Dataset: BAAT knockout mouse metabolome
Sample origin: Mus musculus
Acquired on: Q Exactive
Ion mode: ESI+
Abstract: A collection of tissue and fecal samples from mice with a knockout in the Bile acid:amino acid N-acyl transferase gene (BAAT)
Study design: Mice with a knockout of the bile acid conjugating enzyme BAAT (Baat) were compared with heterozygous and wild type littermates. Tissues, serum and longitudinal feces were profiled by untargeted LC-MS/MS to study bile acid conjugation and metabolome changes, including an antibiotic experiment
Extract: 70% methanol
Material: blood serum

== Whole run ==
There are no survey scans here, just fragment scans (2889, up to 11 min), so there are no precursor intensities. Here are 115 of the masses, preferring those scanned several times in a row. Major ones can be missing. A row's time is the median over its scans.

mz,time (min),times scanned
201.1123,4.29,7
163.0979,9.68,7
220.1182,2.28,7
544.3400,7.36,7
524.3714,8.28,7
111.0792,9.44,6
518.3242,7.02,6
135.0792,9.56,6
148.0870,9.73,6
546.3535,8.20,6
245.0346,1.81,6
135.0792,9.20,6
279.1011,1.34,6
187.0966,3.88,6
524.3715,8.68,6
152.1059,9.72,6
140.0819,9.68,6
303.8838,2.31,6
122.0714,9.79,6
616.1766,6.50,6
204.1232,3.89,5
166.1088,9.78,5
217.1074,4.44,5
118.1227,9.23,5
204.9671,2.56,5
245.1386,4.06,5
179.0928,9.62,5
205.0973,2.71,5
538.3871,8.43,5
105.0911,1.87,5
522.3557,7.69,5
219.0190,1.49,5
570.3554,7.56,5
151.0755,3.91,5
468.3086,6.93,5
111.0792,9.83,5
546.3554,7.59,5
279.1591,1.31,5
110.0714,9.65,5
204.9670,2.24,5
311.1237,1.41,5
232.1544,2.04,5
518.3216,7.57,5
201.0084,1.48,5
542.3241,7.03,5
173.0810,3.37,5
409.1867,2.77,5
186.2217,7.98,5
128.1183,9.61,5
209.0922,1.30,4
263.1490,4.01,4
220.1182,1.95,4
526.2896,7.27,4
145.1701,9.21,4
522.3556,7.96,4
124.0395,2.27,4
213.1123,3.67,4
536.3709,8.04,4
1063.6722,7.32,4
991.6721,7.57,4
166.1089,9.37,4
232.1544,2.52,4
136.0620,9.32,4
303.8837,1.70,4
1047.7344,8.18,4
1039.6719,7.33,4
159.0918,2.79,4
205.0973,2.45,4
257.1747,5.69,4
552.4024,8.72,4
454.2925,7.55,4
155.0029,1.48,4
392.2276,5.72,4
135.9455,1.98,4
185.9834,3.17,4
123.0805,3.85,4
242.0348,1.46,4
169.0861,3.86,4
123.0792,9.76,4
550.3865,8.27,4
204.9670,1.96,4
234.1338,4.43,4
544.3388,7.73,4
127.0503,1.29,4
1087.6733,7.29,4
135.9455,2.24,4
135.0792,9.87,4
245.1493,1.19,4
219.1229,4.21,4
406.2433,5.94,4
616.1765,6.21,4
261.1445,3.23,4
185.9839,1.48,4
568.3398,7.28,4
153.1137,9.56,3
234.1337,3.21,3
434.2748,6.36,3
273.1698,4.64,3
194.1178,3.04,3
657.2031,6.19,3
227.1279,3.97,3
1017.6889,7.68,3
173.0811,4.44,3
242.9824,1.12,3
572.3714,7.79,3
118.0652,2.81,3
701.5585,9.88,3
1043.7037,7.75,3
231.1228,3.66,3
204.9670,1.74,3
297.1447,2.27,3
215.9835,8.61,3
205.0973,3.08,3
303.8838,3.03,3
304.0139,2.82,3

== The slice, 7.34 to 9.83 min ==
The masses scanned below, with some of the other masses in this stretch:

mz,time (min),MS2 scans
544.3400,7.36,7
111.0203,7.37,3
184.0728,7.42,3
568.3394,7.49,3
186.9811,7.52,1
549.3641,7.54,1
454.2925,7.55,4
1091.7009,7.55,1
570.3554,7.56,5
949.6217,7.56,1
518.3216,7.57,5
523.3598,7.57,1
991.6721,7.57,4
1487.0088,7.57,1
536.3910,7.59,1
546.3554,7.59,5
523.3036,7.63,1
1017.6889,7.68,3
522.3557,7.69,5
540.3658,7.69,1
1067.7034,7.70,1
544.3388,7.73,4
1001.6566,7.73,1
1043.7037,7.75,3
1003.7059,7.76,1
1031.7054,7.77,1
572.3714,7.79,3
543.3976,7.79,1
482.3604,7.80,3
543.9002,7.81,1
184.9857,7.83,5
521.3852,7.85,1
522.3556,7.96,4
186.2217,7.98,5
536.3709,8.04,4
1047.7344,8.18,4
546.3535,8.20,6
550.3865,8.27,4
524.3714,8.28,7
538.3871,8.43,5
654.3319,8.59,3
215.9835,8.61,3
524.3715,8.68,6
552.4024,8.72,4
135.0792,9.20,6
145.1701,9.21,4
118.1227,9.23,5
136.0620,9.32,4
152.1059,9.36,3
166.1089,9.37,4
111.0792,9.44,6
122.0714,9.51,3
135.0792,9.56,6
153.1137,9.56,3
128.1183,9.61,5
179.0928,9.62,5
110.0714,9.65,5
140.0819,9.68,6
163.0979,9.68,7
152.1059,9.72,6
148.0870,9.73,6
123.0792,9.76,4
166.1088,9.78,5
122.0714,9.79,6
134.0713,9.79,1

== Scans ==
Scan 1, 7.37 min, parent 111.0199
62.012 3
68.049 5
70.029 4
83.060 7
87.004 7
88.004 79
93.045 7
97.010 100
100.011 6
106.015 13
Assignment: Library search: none. No formula scored well.

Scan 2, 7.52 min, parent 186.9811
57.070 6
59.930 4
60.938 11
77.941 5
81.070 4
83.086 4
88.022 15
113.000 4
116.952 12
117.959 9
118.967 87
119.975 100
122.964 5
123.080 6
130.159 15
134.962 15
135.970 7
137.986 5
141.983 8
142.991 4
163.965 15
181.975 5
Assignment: Likely inorganic or metal-containing ion.

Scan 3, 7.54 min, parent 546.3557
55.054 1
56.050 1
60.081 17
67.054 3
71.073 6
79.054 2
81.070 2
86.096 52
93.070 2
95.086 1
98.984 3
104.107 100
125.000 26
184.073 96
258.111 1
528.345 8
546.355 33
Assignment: lysophosphatidylcholine; LPC 20:3; C28H52NO7P; [M+H]+.
Assigned peaks:
m/z 60.081 C3H10N+
m/z 86.096 C5H12N+
m/z 104.107 C5H14NO+
m/z 125.000 C2H6O4P+
m/z 184.073 C5H15NO4P+
m/z 528.345 C28H51NO6P+
m/z 546.355 C28H53NO7P+ (precursor)

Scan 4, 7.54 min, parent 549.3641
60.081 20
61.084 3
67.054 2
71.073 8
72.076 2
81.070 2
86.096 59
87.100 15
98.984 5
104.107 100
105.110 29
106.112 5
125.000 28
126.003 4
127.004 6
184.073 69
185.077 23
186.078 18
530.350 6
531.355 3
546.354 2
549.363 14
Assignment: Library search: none. No formula scored well. Small ions: 104.107 C5H14NO+, 86.096 C5H12N+, 60.081 C3H10N+. Often a marker: 104.107 (choline); isomers are possible.

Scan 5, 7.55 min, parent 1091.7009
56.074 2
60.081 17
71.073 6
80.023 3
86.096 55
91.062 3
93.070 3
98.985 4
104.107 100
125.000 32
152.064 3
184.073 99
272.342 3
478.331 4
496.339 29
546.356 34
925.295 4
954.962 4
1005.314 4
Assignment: Elutes with scan 3, and together they fit one molecule, C28H52NO7P, as [M+H]+ there and [2M+H]+ here. Tentatively the lipid LPC 20:3 (C28H52NO7P, [2M+H]+). Another ion of the same compound would help confirm this.
Assigned peaks:
m/z 60.081 C3H10N+
m/z 86.096 C5H12N+
m/z 104.107 C5H14NO+
m/z 125.000 C2H6O4P+
m/z 184.073 C5H15NO4P+
m/z 496.339 C24H51NO7P+

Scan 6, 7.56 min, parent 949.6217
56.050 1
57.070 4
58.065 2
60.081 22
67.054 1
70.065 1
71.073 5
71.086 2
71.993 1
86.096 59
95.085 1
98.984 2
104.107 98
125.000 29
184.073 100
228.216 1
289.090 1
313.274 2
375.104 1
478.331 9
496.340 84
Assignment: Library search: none. No formula scored well. Small ions: 104.107 C5H14NO+, 86.096 C5H12N+, 60.081 C3H10N+. Often a marker: 104.107 (choline); isomers are possible.

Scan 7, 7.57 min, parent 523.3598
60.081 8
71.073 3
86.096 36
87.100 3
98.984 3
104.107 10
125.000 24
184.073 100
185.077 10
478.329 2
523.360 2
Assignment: Composition C26H53NO7P+; not identified further. Class: Glycerophospholipids. The selected precursor is its M+1 isotope peak.

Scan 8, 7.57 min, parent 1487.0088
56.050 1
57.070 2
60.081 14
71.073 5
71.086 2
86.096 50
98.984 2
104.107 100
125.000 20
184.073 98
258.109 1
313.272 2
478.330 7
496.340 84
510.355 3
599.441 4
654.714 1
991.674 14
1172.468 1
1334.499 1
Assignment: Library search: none. No formula scored well. Small ions: 104.107 C5H14NO+, 86.096 C5H12N+, 60.081 C3H10N+. Often a marker: 104.107 (choline); isomers are possible.

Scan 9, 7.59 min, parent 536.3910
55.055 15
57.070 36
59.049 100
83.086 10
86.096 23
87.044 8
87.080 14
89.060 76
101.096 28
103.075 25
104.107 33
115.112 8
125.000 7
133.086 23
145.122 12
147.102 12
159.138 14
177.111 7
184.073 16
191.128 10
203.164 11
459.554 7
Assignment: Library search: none. No formula scored well. Small ions: 159.138 C9H19O2+, 147.102 C7H15O3+, 145.122 C8H17O2+, 133.086 C6H13O3+, 115.112 C7H15O+, 104.107 C5H14NO+, 103.075 C5H11O2+, 101.096 C6H13O+, 89.060 C4H9O2+, 87.080 C5H11O+, 87.044 C4H7O2+, 86.096 C5H12N+, 83.086 C6H11+, 59.049 C3H7O+, 57.070 C4H9+, 55.055 C4H7+. Often a marker: 133.086 (polyethylene glycol unit), 104.107 (choline), 89.060 (polyethylene glycol unit); isomers are possible.

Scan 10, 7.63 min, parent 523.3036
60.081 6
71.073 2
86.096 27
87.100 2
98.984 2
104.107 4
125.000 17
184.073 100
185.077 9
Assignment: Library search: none. No formula scored well. Small ions: 86.096 C5H12N+, 60.081 C3H10N+.

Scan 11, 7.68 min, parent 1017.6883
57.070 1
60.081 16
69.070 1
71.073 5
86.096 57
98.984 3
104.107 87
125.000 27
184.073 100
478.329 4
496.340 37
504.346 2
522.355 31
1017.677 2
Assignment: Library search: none. No formula scored well. Small ions: 104.107 C5H14NO+, 86.096 C5H12N+, 60.081 C3H10N+. Often a marker: 104.107 (choline); isomers are possible.

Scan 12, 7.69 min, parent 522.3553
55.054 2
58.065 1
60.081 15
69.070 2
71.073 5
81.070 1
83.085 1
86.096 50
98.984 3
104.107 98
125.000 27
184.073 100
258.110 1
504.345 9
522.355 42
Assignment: Level 3: LPC 18:1 | C26H52NO7P | [M+H]+.
Assigned peaks:
m/z 60.081 C3H10N+
m/z 86.096 C5H12N+
m/z 104.107 C5H14NO+
m/z 125.000 C2H6O4P+
m/z 184.073 C5H15NO4P+
m/z 504.345 C26H51NO6P+
m/z 522.355 C26H53NO7P+ (precursor)

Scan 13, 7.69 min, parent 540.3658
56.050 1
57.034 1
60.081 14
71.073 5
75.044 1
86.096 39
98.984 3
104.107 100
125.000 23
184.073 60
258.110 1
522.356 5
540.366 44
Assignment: Ion C26H55NO8P+, likely [M+H]+ of C26H54NO8P; structure open.
Assigned peaks:
m/z 60.081 C3H10N+
m/z 86.096 C5H12N+
m/z 104.107 C5H14NO+
m/z 125.000 C2H6O4P+
m/z 184.073 C5H15NO4P+
m/z 522.356 C26H53NO7P+
m/z 540.366 C26H55NO8P+ (precursor)

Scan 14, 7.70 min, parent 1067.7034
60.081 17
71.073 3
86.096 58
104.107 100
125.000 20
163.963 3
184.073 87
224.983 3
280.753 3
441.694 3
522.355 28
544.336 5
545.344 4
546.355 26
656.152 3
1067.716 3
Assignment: Tentatively the lipid LPC 19:2 (C27H52NO7P, [2M+H]+). Another ion of the same compound would help confirm this.
Assigned peaks:
m/z 60.081 C3H10N+
m/z 86.096 C5H12N+
m/z 104.107 C5H14NO+
m/z 125.000 C2H6O4P+
m/z 184.073 C5H15NO4P+
m/z 1067.716 C54H105N2O14P2+ (precursor)

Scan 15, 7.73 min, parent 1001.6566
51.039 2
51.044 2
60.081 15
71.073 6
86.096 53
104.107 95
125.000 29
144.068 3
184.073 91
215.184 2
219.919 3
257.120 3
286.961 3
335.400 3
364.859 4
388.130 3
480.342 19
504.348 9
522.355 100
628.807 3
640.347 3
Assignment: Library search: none. No formula scored well. Small ions: 104.107 C5H14NO+, 86.096 C5H12N+, 60.081 C3H10N+. Often a marker: 104.107 (choline); isomers are possible.

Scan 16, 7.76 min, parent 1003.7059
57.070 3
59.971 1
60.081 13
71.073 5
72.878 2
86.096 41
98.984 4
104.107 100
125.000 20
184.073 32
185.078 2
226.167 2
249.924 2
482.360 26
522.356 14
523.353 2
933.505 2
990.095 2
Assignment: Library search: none. No formula scored well. Small ions: 104.107 C5H14NO+, 86.096 C5H12N+, 60.081 C3H10N+. Often a marker: 104.107 (choline); isomers are possible.

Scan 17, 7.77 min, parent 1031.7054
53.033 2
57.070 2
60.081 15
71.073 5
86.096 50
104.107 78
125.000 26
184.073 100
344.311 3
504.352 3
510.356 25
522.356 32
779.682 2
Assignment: Best ion formula, uncertain: C49H106N2NaO14P2+. Another ion of the same compound would help confirm this.
Assigned peaks:
m/z 60.081 C3H10N+
m/z 86.096 C5H12N+
m/z 104.107 C5H14NO+

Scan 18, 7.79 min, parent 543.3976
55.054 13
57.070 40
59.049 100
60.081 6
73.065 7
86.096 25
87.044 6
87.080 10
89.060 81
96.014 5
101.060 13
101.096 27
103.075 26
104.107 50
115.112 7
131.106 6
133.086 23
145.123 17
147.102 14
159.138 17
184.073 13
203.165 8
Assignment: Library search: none. No formula scored well. Small ions: 159.138 C9H19O2+, 147.102 C7H15O3+, 145.123 C8H17O2+, 133.086 C6H13O3+, 131.106 C7H15O2+, 115.112 C7H15O+, 104.107 C5H14NO+, 103.075 C5H11O2+, 101.096 C6H13O+, 101.060 C5H9O2+, 89.060 C4H9O2+, 87.080 C5H11O+, 87.044 C4H7O2+, 86.096 C5H12N+, 73.065 C4H9O+, 60.081 C3H10N+, 59.049 C3H7O+, 57.070 C4H9+, 55.054 C4H7+. Often a marker: 133.086 (polyethylene glycol unit), 104.107 (choline), 89.060 (polyethylene glycol unit); isomers are possible.

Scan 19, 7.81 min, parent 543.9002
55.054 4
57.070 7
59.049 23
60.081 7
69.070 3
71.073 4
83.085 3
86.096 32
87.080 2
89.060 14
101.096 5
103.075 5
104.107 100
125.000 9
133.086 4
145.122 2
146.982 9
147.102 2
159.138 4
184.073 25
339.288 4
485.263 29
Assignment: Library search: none. No formula scored well. Small ions: 104.107 C5H14NO+, 103.075 C5H11O2+, 89.060 C4H9O2+, 86.096 C5H12N+, 60.081 C3H10N+, 59.049 C3H7O+, 57.070 C4H9+. Often a marker: 104.107 (choline); isomers are possible.

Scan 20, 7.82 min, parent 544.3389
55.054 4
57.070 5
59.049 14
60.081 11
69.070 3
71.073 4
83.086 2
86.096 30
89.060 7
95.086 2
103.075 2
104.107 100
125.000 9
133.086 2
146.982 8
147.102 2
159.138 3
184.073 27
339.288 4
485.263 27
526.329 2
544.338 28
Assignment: Comes out with scan 12, and together they fit one molecule, C26H52NO7P, as [M+H]+ there and [M+Na]+ here. That would make the ion C26H52NNaO7P+.
Assigned peaks:
m/z 57.070 C4H9+
m/z 59.049 C3H7O+
m/z 60.081 C3H10N+
m/z 86.096 C5H12N+
m/z 104.107 C5H14NO+
m/z 146.982 C2H5NaO4P+
m/z 339.288 C21H39O3+
m/z 485.263 C23H43NaO7P+
m/z 544.338 C26H52NNaO7P+ (precursor)

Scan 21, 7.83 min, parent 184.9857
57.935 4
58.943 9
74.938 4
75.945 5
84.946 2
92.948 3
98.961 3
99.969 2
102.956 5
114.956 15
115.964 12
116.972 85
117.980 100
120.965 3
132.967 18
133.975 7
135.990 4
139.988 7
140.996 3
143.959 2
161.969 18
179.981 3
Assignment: Likely inorganic or metal-containing ion.

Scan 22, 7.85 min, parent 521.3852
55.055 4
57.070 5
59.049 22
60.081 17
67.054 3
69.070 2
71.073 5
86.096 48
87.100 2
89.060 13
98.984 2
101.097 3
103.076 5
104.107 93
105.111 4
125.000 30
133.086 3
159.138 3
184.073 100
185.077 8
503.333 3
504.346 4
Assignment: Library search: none. No formula scored well. Small ions: 104.107 C5H14NO+, 89.060 C4H9O2+, 86.096 C5H12N+, 60.081 C3H10N+, 59.049 C3H7O+, 57.070 C4H9+. Often a marker: 104.107 (choline); isomers are possible.

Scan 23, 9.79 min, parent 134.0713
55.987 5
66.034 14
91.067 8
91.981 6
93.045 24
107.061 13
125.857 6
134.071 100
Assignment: Composition C7H8N3+; not identified further.
Assigned peaks:
m/z 66.034 C4H4N+
m/z 93.045 C5H5N2+
m/z 107.061 C6H7N2+
m/z 134.071 C7H8N3+ (precursor)

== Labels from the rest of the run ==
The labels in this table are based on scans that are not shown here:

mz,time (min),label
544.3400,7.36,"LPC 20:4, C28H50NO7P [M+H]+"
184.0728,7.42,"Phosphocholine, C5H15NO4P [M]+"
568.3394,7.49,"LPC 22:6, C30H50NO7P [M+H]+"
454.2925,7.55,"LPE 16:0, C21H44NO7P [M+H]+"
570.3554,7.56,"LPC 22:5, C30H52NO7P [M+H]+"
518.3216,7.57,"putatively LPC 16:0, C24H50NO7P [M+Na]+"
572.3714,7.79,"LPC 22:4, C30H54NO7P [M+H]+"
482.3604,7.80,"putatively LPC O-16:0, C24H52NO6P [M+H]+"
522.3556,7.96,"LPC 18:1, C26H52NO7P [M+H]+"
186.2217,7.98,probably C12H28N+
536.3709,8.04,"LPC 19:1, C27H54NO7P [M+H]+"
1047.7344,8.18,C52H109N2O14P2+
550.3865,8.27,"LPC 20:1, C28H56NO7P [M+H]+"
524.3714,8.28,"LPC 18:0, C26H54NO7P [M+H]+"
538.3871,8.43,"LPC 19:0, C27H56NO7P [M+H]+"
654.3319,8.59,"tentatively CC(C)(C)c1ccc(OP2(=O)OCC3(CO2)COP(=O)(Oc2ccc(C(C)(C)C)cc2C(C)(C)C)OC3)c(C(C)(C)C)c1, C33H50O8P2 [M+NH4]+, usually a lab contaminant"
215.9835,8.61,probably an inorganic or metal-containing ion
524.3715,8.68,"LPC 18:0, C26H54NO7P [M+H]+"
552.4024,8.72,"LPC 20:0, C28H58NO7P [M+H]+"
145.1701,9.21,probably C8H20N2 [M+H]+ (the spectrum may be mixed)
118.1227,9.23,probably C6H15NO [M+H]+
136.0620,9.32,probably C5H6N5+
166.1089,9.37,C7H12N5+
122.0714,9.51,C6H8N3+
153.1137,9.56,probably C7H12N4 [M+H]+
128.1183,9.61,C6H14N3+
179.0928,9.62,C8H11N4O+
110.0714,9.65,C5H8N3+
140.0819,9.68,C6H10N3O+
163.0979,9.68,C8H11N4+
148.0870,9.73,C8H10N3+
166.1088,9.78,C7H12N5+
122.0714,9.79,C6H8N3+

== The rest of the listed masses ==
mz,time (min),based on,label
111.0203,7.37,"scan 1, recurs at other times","unassigned (perhaps background, or a peak's tail)"
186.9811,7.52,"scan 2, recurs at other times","probably an inorganic or metal-containing ion (perhaps background, or a peak's tail)"
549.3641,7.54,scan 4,unassigned
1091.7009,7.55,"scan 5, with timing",probably [2M+H]+ of the molecule that gives 546.3554 (LPC 20:3)
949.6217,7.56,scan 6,unassigned
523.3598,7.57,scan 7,perhaps an isotope peak of C26H53NO7P+
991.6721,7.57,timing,probably [2M+H]+ of the molecule that gives 518.3216 (putatively LPC 16:0)
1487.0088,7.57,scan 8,unassigned
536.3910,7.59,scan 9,unassigned
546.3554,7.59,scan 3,"LPC 20:3, C28H52NO7P [M+H]+"
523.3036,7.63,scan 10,unassigned
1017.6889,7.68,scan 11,unassigned
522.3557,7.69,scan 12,"LPC 18:1, C26H52NO7P [M+H]+"
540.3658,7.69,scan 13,probably C26H54NO8P [M+H]+
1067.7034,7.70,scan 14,"tentatively LPC 19:2, C27H52NO7P [2M+H]+"
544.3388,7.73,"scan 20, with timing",probably [M+Na]+ of the molecule that gives 522.3557 (LPC 18:1)
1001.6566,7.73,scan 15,unassigned
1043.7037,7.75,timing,probably [2M+H]+ of the molecule that gives 522.3557 (LPC 18:1)
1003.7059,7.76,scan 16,unassigned
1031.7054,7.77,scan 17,tentatively C49H106N2NaO14P2+
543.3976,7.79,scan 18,unassigned
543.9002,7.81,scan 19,unassigned
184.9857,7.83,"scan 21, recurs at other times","probably an inorganic or metal-containing ion (perhaps background, or a peak's tail)"
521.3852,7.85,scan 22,unassigned
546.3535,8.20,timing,probably [M+Na]+ of the molecule that gives 524.3714 (LPC 18:0)
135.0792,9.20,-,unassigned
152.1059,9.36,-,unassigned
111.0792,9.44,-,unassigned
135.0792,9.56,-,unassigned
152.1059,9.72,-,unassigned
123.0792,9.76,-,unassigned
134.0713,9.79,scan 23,C7H8N3+

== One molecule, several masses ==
- At 7.57 min, 2 masses probably come from one molecule, putatively LPC 16:0 (C24H50NO7P): 518.3216 [M+Na]+ and 991.6721 [2M+H]+.
- At 7.59 min, 2 masses probably come from one molecule, LPC 20:3 (C28H52NO7P): 546.3554 [M+H]+ and 1091.7009 [2M+H]+.
- At 7.69 min, 3 masses probably come from one molecule, LPC 18:1 (C26H52NO7P): 522.3557 [M+H]+, 544.3388 [M+Na]+ and 1043.7037 [2M+H]+.
- At 8.28 min, 2 masses probably come from one molecule, LPC 18:0 (C26H54NO7P): 524.3714 [M+H]+ and 546.3535 [M+Na]+.